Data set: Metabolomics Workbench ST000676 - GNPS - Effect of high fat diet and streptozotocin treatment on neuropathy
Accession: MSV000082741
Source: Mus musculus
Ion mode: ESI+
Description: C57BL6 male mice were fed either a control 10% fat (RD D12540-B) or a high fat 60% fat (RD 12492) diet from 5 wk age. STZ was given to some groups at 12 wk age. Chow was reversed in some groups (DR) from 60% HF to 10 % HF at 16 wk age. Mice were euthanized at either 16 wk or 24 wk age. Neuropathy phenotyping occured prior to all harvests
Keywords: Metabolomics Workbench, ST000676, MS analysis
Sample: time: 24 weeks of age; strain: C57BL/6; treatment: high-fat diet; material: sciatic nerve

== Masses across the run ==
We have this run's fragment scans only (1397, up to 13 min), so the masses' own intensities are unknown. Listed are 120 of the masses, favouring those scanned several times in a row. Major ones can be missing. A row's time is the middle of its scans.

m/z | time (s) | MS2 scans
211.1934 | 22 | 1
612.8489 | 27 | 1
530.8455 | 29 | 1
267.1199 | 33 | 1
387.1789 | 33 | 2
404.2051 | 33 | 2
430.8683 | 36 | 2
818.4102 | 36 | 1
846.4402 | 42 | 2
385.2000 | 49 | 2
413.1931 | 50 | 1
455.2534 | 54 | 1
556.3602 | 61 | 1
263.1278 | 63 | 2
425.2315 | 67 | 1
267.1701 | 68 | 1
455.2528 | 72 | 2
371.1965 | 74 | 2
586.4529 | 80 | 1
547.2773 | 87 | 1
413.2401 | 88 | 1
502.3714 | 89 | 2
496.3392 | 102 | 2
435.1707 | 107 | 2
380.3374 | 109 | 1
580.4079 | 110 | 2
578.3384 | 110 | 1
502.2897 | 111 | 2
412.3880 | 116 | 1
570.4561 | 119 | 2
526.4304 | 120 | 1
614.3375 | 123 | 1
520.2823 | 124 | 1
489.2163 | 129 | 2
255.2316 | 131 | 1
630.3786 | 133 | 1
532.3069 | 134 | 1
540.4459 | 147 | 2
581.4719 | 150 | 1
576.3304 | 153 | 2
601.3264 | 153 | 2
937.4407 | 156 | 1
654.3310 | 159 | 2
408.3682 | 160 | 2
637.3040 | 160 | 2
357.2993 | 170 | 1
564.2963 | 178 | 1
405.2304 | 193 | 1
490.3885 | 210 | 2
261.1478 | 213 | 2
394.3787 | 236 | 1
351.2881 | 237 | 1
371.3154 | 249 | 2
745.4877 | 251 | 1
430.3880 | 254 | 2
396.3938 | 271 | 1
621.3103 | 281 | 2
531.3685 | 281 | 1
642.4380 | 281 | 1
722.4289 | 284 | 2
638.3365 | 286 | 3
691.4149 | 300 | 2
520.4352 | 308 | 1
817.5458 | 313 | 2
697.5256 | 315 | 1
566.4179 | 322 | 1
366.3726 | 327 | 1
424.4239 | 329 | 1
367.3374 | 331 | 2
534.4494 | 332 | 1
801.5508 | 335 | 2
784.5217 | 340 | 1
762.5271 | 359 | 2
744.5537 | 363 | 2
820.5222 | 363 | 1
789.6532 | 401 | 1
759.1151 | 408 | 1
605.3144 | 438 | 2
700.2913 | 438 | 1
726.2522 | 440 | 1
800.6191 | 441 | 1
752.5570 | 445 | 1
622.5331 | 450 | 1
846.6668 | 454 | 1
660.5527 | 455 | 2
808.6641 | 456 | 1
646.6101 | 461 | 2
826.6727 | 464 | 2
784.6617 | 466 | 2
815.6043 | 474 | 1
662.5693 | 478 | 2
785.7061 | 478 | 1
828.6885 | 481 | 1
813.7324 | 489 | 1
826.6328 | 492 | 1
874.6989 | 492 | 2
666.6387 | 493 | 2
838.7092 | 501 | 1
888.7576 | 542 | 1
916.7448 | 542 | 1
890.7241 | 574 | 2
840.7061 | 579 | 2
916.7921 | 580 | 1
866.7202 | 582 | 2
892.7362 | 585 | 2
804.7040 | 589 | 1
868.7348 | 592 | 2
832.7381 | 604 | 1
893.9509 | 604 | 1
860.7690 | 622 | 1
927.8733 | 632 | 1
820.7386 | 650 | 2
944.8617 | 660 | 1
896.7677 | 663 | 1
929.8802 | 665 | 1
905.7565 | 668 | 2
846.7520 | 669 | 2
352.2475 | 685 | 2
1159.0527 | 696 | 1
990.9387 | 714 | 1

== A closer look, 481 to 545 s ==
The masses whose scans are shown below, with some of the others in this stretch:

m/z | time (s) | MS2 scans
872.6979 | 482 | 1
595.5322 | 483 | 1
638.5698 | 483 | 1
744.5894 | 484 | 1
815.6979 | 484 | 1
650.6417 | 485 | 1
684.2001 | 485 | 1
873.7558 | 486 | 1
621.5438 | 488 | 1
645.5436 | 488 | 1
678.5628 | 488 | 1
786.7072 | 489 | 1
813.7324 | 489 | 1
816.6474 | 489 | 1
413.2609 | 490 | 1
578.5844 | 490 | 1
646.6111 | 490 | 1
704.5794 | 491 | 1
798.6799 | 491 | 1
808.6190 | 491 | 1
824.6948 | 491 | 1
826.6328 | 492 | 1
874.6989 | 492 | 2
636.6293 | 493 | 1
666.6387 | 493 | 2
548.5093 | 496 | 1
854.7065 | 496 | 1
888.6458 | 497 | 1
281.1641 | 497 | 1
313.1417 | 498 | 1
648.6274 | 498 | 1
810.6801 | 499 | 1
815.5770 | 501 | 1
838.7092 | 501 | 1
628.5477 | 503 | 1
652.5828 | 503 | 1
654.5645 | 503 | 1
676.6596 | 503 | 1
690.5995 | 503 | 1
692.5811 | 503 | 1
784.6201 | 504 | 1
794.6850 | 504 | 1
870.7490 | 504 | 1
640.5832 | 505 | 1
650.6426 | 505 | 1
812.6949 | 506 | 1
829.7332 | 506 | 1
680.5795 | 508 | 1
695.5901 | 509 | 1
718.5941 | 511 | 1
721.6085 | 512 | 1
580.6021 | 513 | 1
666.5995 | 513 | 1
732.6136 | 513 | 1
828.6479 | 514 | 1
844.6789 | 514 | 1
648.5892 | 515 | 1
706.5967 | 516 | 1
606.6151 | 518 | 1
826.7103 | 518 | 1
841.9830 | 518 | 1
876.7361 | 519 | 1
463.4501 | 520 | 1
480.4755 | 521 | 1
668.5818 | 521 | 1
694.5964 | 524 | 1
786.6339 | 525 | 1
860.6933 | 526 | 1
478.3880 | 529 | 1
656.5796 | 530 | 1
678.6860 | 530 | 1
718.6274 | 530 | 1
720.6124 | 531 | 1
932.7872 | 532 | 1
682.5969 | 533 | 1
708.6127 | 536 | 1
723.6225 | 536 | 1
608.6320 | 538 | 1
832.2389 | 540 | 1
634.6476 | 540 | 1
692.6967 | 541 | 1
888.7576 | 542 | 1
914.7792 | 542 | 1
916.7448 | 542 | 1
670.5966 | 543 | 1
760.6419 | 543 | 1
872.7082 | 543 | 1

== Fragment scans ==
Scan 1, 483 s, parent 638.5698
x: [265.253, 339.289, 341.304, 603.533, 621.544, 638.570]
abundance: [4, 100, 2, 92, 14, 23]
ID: Level 3: DG 18:1_18:1 | C39H72O5 | [M+NH4]+. Double-bond positions are not determined.
Fragment ions: 638.570: precursor; 621.544: C39H73O5+ loss of NH3; 603.533: C39H71O4+ loss of H2O + NH3; 339.289: C21H39O3+

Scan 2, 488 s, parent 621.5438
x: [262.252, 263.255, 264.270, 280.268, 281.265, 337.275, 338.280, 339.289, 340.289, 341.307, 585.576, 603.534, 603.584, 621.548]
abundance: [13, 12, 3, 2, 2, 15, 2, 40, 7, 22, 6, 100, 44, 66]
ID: Appears at about the same time as scan 1, and the two masses fit one molecule, C39H72O5, as [M+NH4]+ there and [M+H]+ here. So this ion is probably C39H73O5+.
Fragment ions: 621.548: precursor; 603.534: C39H71O4+ loss of H2O; 339.289: C21H39O3+; 337.275: C21H37O3+

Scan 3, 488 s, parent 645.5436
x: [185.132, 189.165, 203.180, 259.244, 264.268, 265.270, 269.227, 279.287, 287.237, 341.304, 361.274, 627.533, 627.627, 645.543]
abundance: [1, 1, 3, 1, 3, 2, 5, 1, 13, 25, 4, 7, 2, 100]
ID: Best ion formula, uncertain: C41H73O5+.
Fragment ions: 645.543: precursor; 627.533: C41H71O4+ loss of H2O; 361.274: C23H37O3+; 341.304: C21H41O3+; 287.237: C20H31O+; 269.227: C20H29+; 203.180: C15H23+

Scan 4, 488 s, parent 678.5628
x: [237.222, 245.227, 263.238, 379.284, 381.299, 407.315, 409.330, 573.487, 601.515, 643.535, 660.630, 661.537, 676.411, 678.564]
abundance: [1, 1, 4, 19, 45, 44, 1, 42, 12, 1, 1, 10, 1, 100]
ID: Best ion formula, uncertain: C41H76NO6+.
Fragment ions: 678.564: precursor; 661.537: C41H73O6+ loss of NH3; 573.487: C37H65O4+ loss of C4H11NO2; 407.315: C25H43O4+; 381.299: C23H41O4+; 379.284: C23H39O4+; 263.238: C18H31O+

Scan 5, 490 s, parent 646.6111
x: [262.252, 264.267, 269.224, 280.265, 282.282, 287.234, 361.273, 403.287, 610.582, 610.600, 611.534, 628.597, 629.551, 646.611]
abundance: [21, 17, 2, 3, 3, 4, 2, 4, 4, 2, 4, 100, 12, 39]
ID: A weak lead: Cer 40:0;O2, C40H81NO3, [M+Na]+. This ion alone may not settle the call. (p = 0.64).
Fragment ions: 646.611: precursor; 628.597: C40H79NNaO2+ loss of H2O

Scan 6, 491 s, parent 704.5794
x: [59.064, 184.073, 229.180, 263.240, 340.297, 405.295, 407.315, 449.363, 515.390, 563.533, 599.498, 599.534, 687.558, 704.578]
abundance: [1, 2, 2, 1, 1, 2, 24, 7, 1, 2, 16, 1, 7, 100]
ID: Likely formula C43H74O6 ([M+NH4]+, ion C43H78NO6+). (p = 0.91).
Fragment ions: 704.578: precursor; 687.558: C43H75O6+ loss of NH3; 449.363: C28H49O4+; 407.315: C25H43O4+; 229.180: C13H25O3+

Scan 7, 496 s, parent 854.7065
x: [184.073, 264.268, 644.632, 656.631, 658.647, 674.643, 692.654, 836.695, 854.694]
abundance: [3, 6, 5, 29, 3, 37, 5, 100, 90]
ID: A weak lead: HexCer 44:2;O3, C50H95NO9, [M+H]+. (p = 0.51).
Fragment ions: 836.695: C50H94NO8+ loss of H2O; 692.654: C44H86NO4+ loss of C6H10O5; 674.643: C44H84NO3+ loss of C6H12O6; 656.631: C44H82NO2+ loss of C6H14O7; 644.632: C43H82NO2+; 264.268: C18H34N+

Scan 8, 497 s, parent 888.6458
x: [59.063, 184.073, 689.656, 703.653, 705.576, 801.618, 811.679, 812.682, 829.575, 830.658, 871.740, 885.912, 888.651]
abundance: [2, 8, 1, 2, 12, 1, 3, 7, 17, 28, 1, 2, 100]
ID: A weak lead: PC 44:7, C52H90NO8P, [M+H]+. (p = 0.61).
Fragment ions: 888.651: precursor; 829.575: C49H82O8P+ loss of C3H9N; 689.656: C49H85O+ loss of C3H6NO7P; 184.073: C5H15NO4P+

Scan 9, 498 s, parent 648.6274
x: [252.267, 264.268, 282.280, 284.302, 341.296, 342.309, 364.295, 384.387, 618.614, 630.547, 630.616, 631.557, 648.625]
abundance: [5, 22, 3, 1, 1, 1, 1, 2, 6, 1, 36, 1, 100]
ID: ceramide; Cer 18:1;O2/24:1; C42H81NO3; [M+H]+.
Fragment ions: 648.625: precursor; 630.616: C42H80NO2+ loss of H2O; 282.280: C18H36NO+; 264.268: C18H34N+

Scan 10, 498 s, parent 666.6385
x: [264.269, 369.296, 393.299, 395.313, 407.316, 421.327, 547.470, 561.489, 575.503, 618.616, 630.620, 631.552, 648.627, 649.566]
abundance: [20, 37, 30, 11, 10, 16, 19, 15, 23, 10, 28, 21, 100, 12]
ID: Likely formula C42H83NO4 ([M+H]+, ion C42H84NO4+).

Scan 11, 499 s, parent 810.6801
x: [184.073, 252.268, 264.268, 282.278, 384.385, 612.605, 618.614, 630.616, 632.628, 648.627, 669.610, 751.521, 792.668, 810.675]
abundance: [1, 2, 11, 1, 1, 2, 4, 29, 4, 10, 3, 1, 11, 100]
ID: HexCer 18:1;O2/24:1, C48H91NO8, [M+H]+; hexosylceramide by its class-specific fragments.
Fragment ions: 810.675: precursor; 792.668: C48H90NO7+ loss of H2O; 648.627: C42H82NO3+ loss of C6H10O5; 632.628: C46H80+•; 630.616: C42H80NO2+ loss of C6H12O6; 618.614: C41H80NO2+ loss of C7H12O6; 612.605: C42H78NO+ loss of C6H14O7; 384.385: C24H50NO2+; 282.278: C18H36NO+; 264.268: C18H34N+; 252.268: C17H34N+

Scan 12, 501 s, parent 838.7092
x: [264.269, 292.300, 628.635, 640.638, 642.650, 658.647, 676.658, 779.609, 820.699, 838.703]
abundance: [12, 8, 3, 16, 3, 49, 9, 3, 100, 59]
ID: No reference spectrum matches. Formula: undetermined. Precursor loses H2O to 820.699, C6H12O6 to 658.647.

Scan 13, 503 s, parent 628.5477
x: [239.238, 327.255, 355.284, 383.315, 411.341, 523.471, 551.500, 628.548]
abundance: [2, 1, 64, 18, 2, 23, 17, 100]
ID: Likely formula C37H70O6 ([M+NH4]+, ion C37H74NO6+). (p = 1.00).
Fragment ions: 628.548: precursor; 551.500: C35H67O4+ loss of C2H7NO2; 523.471: C33H63O4+ loss of C4H11NO2; 383.315: C23H43O4+; 355.284: C21H39O4+

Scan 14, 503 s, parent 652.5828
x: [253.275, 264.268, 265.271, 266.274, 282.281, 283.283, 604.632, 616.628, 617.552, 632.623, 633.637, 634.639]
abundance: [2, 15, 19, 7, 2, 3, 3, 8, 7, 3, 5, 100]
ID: Best ion formula, uncertain: C40H78NO5+. A better scan would help confirm this. Much of the strong signal is not assigned to this ion.

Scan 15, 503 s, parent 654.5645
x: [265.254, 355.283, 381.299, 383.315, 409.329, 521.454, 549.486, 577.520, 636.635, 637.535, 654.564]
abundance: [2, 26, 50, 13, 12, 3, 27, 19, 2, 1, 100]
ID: Level 3: TG 36:1 | C39H72O6 | [M+NH4]+.
Fragment ions: 654.564: precursor; 577.520: C37H69O4+ loss of C2H7NO2; 549.486: C35H65O4+ loss of C4H11NO2; 521.454: C33H61O4+ loss of C6H15NO2; 409.329: C25H45O4+; 383.315: C23H43O4+; 381.299: C23H41O4+; 355.283: C21H39O4+

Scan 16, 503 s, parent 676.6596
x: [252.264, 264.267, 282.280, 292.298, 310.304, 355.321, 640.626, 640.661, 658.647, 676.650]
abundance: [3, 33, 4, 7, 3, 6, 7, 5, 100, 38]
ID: The fragments point to ceramide: Cer 18:1;O2/26:1, C44H85NO3, [M+H]+.
Fragment ions: 658.647: C44H84NO2+ loss of H2O; 355.321: C22H43O3+; 264.267: C18H34N+

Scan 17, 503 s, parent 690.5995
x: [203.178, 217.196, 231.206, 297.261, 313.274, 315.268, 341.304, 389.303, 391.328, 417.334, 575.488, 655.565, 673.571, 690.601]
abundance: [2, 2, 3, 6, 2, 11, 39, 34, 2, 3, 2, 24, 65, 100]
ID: Fragments are those of a diacylglycerol. Mass fits DG 18:0_22:4, C43H76O5, as [M+NH4]+.
Fragment ions: 690.601: precursor; 655.565: C43H75O4+ loss of H2O + NH3; 417.334: C27H45O3+; 389.303: C25H41O3+; 341.304: C21H41O3+; 315.268: C22H35O+

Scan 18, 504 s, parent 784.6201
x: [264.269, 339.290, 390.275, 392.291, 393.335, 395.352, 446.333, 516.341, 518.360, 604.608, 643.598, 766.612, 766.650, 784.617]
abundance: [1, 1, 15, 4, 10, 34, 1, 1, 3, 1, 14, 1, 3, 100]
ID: Likely formula C45H86NO7P ([M+H]+, ion C45H87NO7P+). (p = 0.99).
Fragment ions: 784.617: precursor; 766.612: C45H85NO6P+ loss of H2O; 518.360: C27H53NO6P+; 395.352: C25H47O3+; 393.335: C25H45O3+; 392.291: C20H43NO4P+; 390.275: C20H41NO4P+

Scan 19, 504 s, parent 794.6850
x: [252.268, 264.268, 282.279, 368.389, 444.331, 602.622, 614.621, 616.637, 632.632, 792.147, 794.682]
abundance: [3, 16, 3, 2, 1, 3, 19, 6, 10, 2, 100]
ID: Likely formula C48H93NO8 ([M+H-H2O]+, ion C48H92NO7+). (p = 0.99).
Fragment ions: 794.682: precursor; 632.632: C42H82NO2+ loss of C6H10O5; 616.637: C42H82NO+ loss of C6H10O6; 614.621: C42H80NO+ loss of C6H12O6; 602.622: C41H80NO+ loss of C7H12O6; 444.331: C24H46NO6+; 368.389: C24H50NO+; 282.279: C18H36NO+; 264.268: C18H34N+; 252.268: C17H34N+

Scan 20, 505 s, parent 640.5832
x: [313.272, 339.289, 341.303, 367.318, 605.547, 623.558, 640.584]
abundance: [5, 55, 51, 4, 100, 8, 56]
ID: DG 18:0_18:1, C39H74O5, [M+NH4]+; diacylglycerol by its class-specific fragments. Chain lengths come from the fragments; sn-positions and double-bond positions are open.
Fragment ions: 640.584: precursor; 623.558: C39H75O5+ loss of NH3; 605.547: C39H73O4+ loss of H2O + NH3; 341.303: C21H41O3+; 339.289: C21H39O3+; 313.272: C19H37O3+

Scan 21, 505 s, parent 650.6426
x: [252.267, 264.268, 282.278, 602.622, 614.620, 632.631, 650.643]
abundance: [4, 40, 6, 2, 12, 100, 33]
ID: Lipid: Cer 18:1;O2/24:0 (C42H83NO3, [M+H]+). Double-bond positions are not determined.
Fragment ions: 650.643: precursor; 632.631: C42H82NO2+ loss of H2O; 614.620: C42H80NO+ loss of 2 H2O; 282.278: C18H36NO+; 264.268: C18H34N+; 252.267: C17H34N+

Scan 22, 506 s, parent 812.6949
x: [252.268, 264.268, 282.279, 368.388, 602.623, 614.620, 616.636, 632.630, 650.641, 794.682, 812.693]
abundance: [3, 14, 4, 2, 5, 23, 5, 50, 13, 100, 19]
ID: Comes out with scan 19, and together they fit one molecule, C48H93NO8, as [M+H-H2O]+ there and [M+H]+ here. That would make the ion C48H94NO8+.
Fragment ions: 812.693: precursor; 794.682: C48H92NO7+ loss of H2O; 650.641: C42H84NO3+ loss of C6H10O5; 632.630: C42H82NO2+ loss of C6H12O6; 616.636: C42H82NO+ loss of C6H12O7; 614.620: C42H80NO+ loss of C6H14O7; 602.623: C41H80NO+; 282.279: C18H36NO+; 264.268: C18H34N+

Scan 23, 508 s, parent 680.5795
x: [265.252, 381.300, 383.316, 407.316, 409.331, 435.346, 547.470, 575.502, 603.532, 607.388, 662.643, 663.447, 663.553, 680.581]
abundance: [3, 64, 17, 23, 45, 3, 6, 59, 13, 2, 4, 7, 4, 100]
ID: Lipid: TG 38:2 (C41H74O6, [M+NH4]+).
Fragment ions: 680.581: precursor; 663.553: C41H75O6+ loss of NH3; 603.532: C39H71O4+ loss of C2H7NO2; 575.502: C37H67O4+ loss of C4H11NO2; 547.470: C35H63O4+ loss of C6H15NO2; 435.346: C27H47O4+; 409.331: C25H45O4+; 407.316: C25H43O4+; 383.316: C23H43O4+; 381.300: C23H41O4+; 265.252: C18H33O+

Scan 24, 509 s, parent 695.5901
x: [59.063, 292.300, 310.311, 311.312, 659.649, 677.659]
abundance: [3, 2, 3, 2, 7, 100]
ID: Likely inorganic or metal-containing ion. (p = 0.80)

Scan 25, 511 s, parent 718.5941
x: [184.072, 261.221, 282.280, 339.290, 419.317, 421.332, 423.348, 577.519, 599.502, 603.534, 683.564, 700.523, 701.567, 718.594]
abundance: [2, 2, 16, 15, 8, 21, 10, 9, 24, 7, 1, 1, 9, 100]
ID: Best ion formula, uncertain: C44H80NO6+. (p = 0.84).
Fragment ions: 718.594: precursor; 683.564: C44H75O5+ loss of H2O + NH3; 603.534: C39H71O4+ loss of C5H9NO2; 599.502: C39H67O4+ loss of C5H13NO2; 577.519: C37H69O4+ loss of C7H11NO2; 423.348: C26H47O4+; 421.332: C26H45O4+; 419.317: C26H43O4+; 339.290: C21H39O3+; 282.280: C18H36NO+; 261.221: C18H29O+

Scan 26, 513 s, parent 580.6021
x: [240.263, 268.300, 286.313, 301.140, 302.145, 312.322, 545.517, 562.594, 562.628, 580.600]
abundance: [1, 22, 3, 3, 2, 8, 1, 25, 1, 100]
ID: Best ion formula, uncertain: C38H78NO2+. A better scan would help confirm this. (p = 0.71).
Ranked candidates for C38H77NO2 [M+H]+: N-(1-hydroxyoctadecan-2-yl)icosanamide, CCCCCCCCCCCCCCCCCCCC(=O)NC(CO)CCCCCCCCCCCCCCCC (0.18); N-[(2S,3R)-3-hydroxyoctadecan-2-yl]icosanamide, CCCCCCCCCCCCCCCCCCCC(=O)NC(C)C(O)CCCCCCCCCCCCCCC (0.05); not listed (0.77)
Fragment ions: 580.600: precursor; 562.594: C38H76NO+ loss of H2O; 268.300: C18H38N+

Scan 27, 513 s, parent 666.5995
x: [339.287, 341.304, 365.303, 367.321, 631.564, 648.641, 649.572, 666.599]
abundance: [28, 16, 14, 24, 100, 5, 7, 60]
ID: Lipid: DG 38:2 (C41H76O5, [M+NH4]+). Sum composition; the individual chains are not resolved.
Fragment ions: 666.599: precursor; 631.564: C41H75O4+ loss of H2O + NH3; 367.321: C23H43O3+; 365.303: C23H41O3+; 341.304: C21H41O3+

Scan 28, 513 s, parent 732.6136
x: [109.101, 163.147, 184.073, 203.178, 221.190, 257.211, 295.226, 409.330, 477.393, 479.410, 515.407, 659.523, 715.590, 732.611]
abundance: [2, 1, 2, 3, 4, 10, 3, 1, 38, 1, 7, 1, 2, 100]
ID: [M+NH4]+ of TG 42:4, C45H78O6 (rule-based lipid annotation).
Fragment ions: 732.611: precursor; 715.590: C45H79O6+ loss of NH3; 515.407: C33H55O4+; 477.393: C30H53O4+; 295.226: C18H31O3+; 257.211: C15H29O3+; 221.190: C15H25O+; 203.178: C15H23+; 109.101: C8H13+

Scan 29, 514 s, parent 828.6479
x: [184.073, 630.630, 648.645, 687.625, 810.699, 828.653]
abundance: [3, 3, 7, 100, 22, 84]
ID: Level 3: PE 42:2 | C47H90NO8P | [M+H]+. Sum composition; the individual chains are not resolved.
Fragment ions: 828.653: precursor; 687.625: C45H83O4+ loss of C2H8NO4P; 648.645: C46H82N+

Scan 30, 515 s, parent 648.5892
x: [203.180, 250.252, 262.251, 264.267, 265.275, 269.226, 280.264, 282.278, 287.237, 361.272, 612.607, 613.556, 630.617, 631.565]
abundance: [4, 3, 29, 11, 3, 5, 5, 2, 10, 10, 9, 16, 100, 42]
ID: Ion formula C41H78NO4+; adduct and structure open.

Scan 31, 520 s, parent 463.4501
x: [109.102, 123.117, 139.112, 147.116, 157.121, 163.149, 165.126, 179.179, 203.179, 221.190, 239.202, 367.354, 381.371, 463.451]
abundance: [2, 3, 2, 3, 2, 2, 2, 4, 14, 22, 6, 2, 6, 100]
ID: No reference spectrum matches. Formula candidates: C31H59O2+ 0.82. Under C31H59O2+: fragment formulas: 381.371 C25H49O2+, 239.202 C15H27O2+, 221.190 C15H25O+, 203.179 C15H23+, 179.179 C13H23+, 163.149 C12H19+, 157.121 C9H17O2+, 147.116 C11H15+, 139.112 C9H15O+, 123.117 C9H15+, 109.102 C8H13+.

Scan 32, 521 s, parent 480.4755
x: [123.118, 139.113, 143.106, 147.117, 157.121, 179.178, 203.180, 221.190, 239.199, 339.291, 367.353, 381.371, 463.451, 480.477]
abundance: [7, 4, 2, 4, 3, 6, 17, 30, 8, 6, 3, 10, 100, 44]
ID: The ion is best explained as C31H62NO2+.
Fragment ions: 480.477: precursor; 463.451: C31H59O2+ loss of NH3; 381.371: C25H49O2+ loss of C6H13N; 239.199: C15H27O2+; 221.190: C15H25O+; 203.180: C15H23+

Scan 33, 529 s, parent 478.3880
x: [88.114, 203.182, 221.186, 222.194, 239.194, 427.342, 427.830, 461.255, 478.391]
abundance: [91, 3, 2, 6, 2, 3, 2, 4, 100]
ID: Best ion formula, uncertain: C29H52NO4+. A better scan would help confirm this.

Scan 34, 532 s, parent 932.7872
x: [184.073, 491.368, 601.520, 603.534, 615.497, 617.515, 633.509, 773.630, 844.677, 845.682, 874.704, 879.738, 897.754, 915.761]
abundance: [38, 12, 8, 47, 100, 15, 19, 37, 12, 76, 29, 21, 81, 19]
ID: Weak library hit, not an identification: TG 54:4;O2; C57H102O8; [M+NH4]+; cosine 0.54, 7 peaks. Formula: undetermined. Precursor loses NH3 to 915.761, H2O + NH3 to 897.754.

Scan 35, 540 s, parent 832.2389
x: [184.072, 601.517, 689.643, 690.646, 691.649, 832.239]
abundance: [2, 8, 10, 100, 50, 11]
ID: Likely siloxane background ion. A better scan would help confirm this. (p = 0.93)

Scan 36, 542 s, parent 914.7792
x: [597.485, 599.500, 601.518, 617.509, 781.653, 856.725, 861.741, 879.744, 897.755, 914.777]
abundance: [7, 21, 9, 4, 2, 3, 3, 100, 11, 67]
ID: Best ion formula, uncertain: C57H104NO7+.
Fragment ions: 914.777: precursor; 897.755: C57H101O7+ loss of NH3; 879.744: C57H99O6+ loss of H2O + NH3; 601.518: C39H69O4+; 599.500: C39H67O4+; 597.485: C39H65O4+

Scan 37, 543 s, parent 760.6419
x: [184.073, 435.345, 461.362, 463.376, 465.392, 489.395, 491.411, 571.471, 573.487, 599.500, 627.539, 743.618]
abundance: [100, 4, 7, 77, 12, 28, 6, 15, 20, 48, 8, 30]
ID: [M+NH4]+ of TG 44:4, C47H82O6 (rule-based lipid annotation).
Fragment ions: 743.618: C47H83O6+ loss of NH3; 599.500: C39H67O4+ loss of C8H19NO2; 573.487: C37H65O4+ loss of C10H21NO2; 571.471: C37H63O4+ loss of C10H23NO2; 491.411: C31H55O4+; 489.395: C31H53O4+; 465.392: C29H53O4+; 463.376: C29H51O4+; 461.362: C29H49O4+

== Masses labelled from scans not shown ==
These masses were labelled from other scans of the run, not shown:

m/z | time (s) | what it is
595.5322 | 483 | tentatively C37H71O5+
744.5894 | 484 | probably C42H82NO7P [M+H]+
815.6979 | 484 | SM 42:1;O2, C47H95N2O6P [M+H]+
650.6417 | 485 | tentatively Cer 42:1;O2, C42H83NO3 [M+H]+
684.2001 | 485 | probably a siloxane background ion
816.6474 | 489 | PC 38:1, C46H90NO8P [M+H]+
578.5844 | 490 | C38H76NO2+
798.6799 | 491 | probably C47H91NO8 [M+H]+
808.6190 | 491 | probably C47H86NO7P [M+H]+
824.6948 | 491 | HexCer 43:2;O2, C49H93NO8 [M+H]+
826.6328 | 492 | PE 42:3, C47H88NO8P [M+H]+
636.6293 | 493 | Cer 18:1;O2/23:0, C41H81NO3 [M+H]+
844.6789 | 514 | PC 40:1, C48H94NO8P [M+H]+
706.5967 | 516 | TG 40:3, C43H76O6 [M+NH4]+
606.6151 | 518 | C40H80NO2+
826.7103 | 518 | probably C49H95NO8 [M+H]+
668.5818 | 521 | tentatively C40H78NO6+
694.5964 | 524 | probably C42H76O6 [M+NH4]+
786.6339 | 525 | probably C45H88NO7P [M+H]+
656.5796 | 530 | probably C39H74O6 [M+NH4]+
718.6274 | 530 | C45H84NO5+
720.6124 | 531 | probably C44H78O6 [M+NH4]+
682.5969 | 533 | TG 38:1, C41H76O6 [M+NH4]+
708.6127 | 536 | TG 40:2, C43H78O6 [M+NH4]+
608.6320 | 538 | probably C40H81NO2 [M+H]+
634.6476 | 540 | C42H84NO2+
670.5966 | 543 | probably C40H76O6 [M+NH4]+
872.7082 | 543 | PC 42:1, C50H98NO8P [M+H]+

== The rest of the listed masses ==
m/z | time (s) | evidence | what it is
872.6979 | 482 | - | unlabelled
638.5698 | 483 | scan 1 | DG 18:1_18:1, C39H72O5 [M+NH4]+
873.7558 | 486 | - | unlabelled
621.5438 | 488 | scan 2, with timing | probably [M+H]+ of the molecule that gives 638.5698 (DG 18:1_18:1)
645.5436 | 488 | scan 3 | tentatively C41H73O5+
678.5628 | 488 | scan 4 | tentatively C41H76NO6+
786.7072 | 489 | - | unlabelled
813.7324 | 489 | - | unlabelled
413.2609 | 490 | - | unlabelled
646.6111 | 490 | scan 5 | tentatively Cer 40:0;O2, C40H81NO3 [M+Na]+
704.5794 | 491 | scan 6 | probably C43H74O6 [M+NH4]+
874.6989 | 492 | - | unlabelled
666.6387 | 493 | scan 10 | probably C42H83NO4 [M+H]+
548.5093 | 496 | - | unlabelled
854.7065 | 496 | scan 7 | tentatively HexCer 44:2;O3, C50H95NO9 [M+H]+
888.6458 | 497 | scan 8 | tentatively PC 44:7, C52H90NO8P [M+H]+
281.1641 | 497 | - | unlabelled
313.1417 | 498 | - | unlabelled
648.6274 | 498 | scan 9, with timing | Cer 18:1;O2/24:1, C42H81NO3 [M+H]+, though it may just be [M+H-H2O]+ of the molecule that gives 666.6387 (C42H83NO4)
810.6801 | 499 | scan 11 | HexCer 18:1;O2/24:1, C48H91NO8 [M+H]+
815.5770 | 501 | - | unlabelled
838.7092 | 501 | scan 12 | unlabelled
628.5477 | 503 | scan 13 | probably C37H70O6 [M+NH4]+
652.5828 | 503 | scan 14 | tentatively C40H78NO5+ (the spectrum may be mixed)
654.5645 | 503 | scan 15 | TG 36:1, C39H72O6 [M+NH4]+
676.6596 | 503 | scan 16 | Cer 18:1;O2/26:1, C44H85NO3 [M+H]+
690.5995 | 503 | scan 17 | DG 18:0_22:4, C43H76O5 [M+NH4]+
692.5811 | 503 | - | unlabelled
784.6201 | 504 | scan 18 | probably C45H86NO7P [M+H]+
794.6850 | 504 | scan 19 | probably C48H93NO8 [M+H-H2O]+
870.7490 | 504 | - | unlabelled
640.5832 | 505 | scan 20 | DG 18:0_18:1, C39H74O5 [M+NH4]+
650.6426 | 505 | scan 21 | Cer 18:1;O2/24:0, C42H83NO3 [M+H]+
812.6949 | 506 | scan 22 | C48H94NO8+
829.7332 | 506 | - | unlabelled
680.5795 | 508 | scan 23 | TG 38:2, C41H74O6 [M+NH4]+
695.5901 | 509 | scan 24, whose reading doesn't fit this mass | unlabelled
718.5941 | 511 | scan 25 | tentatively C44H80NO6+
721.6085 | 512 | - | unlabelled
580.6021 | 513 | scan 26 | tentatively C38H78NO2+
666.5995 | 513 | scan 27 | DG 38:2, C41H76O5 [M+NH4]+
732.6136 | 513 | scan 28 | TG 42:4, C45H78O6 [M+NH4]+
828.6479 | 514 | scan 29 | PE 42:2, C47H90NO8P [M+H]+
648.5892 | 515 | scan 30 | probably C41H78NO4+
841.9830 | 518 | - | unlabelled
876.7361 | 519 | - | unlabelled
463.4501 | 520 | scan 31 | unlabelled
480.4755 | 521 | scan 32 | C31H62NO2+
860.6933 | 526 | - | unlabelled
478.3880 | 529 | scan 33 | tentatively C29H52NO4+
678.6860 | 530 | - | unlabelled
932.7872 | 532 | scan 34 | unlabelled
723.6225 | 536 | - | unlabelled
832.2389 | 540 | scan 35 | probably a siloxane background ion
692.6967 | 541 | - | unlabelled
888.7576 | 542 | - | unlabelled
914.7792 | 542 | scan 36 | tentatively C57H104NO7+
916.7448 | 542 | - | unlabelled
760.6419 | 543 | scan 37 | TG 44:4, C47H82O6 [M+NH4]+

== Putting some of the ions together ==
- At 483 s, 2 masses probably come from one molecule, DG 18:1_18:1 (C39H72O5): 638.5698 [M+NH4]+ and 621.5438 [M+H]+.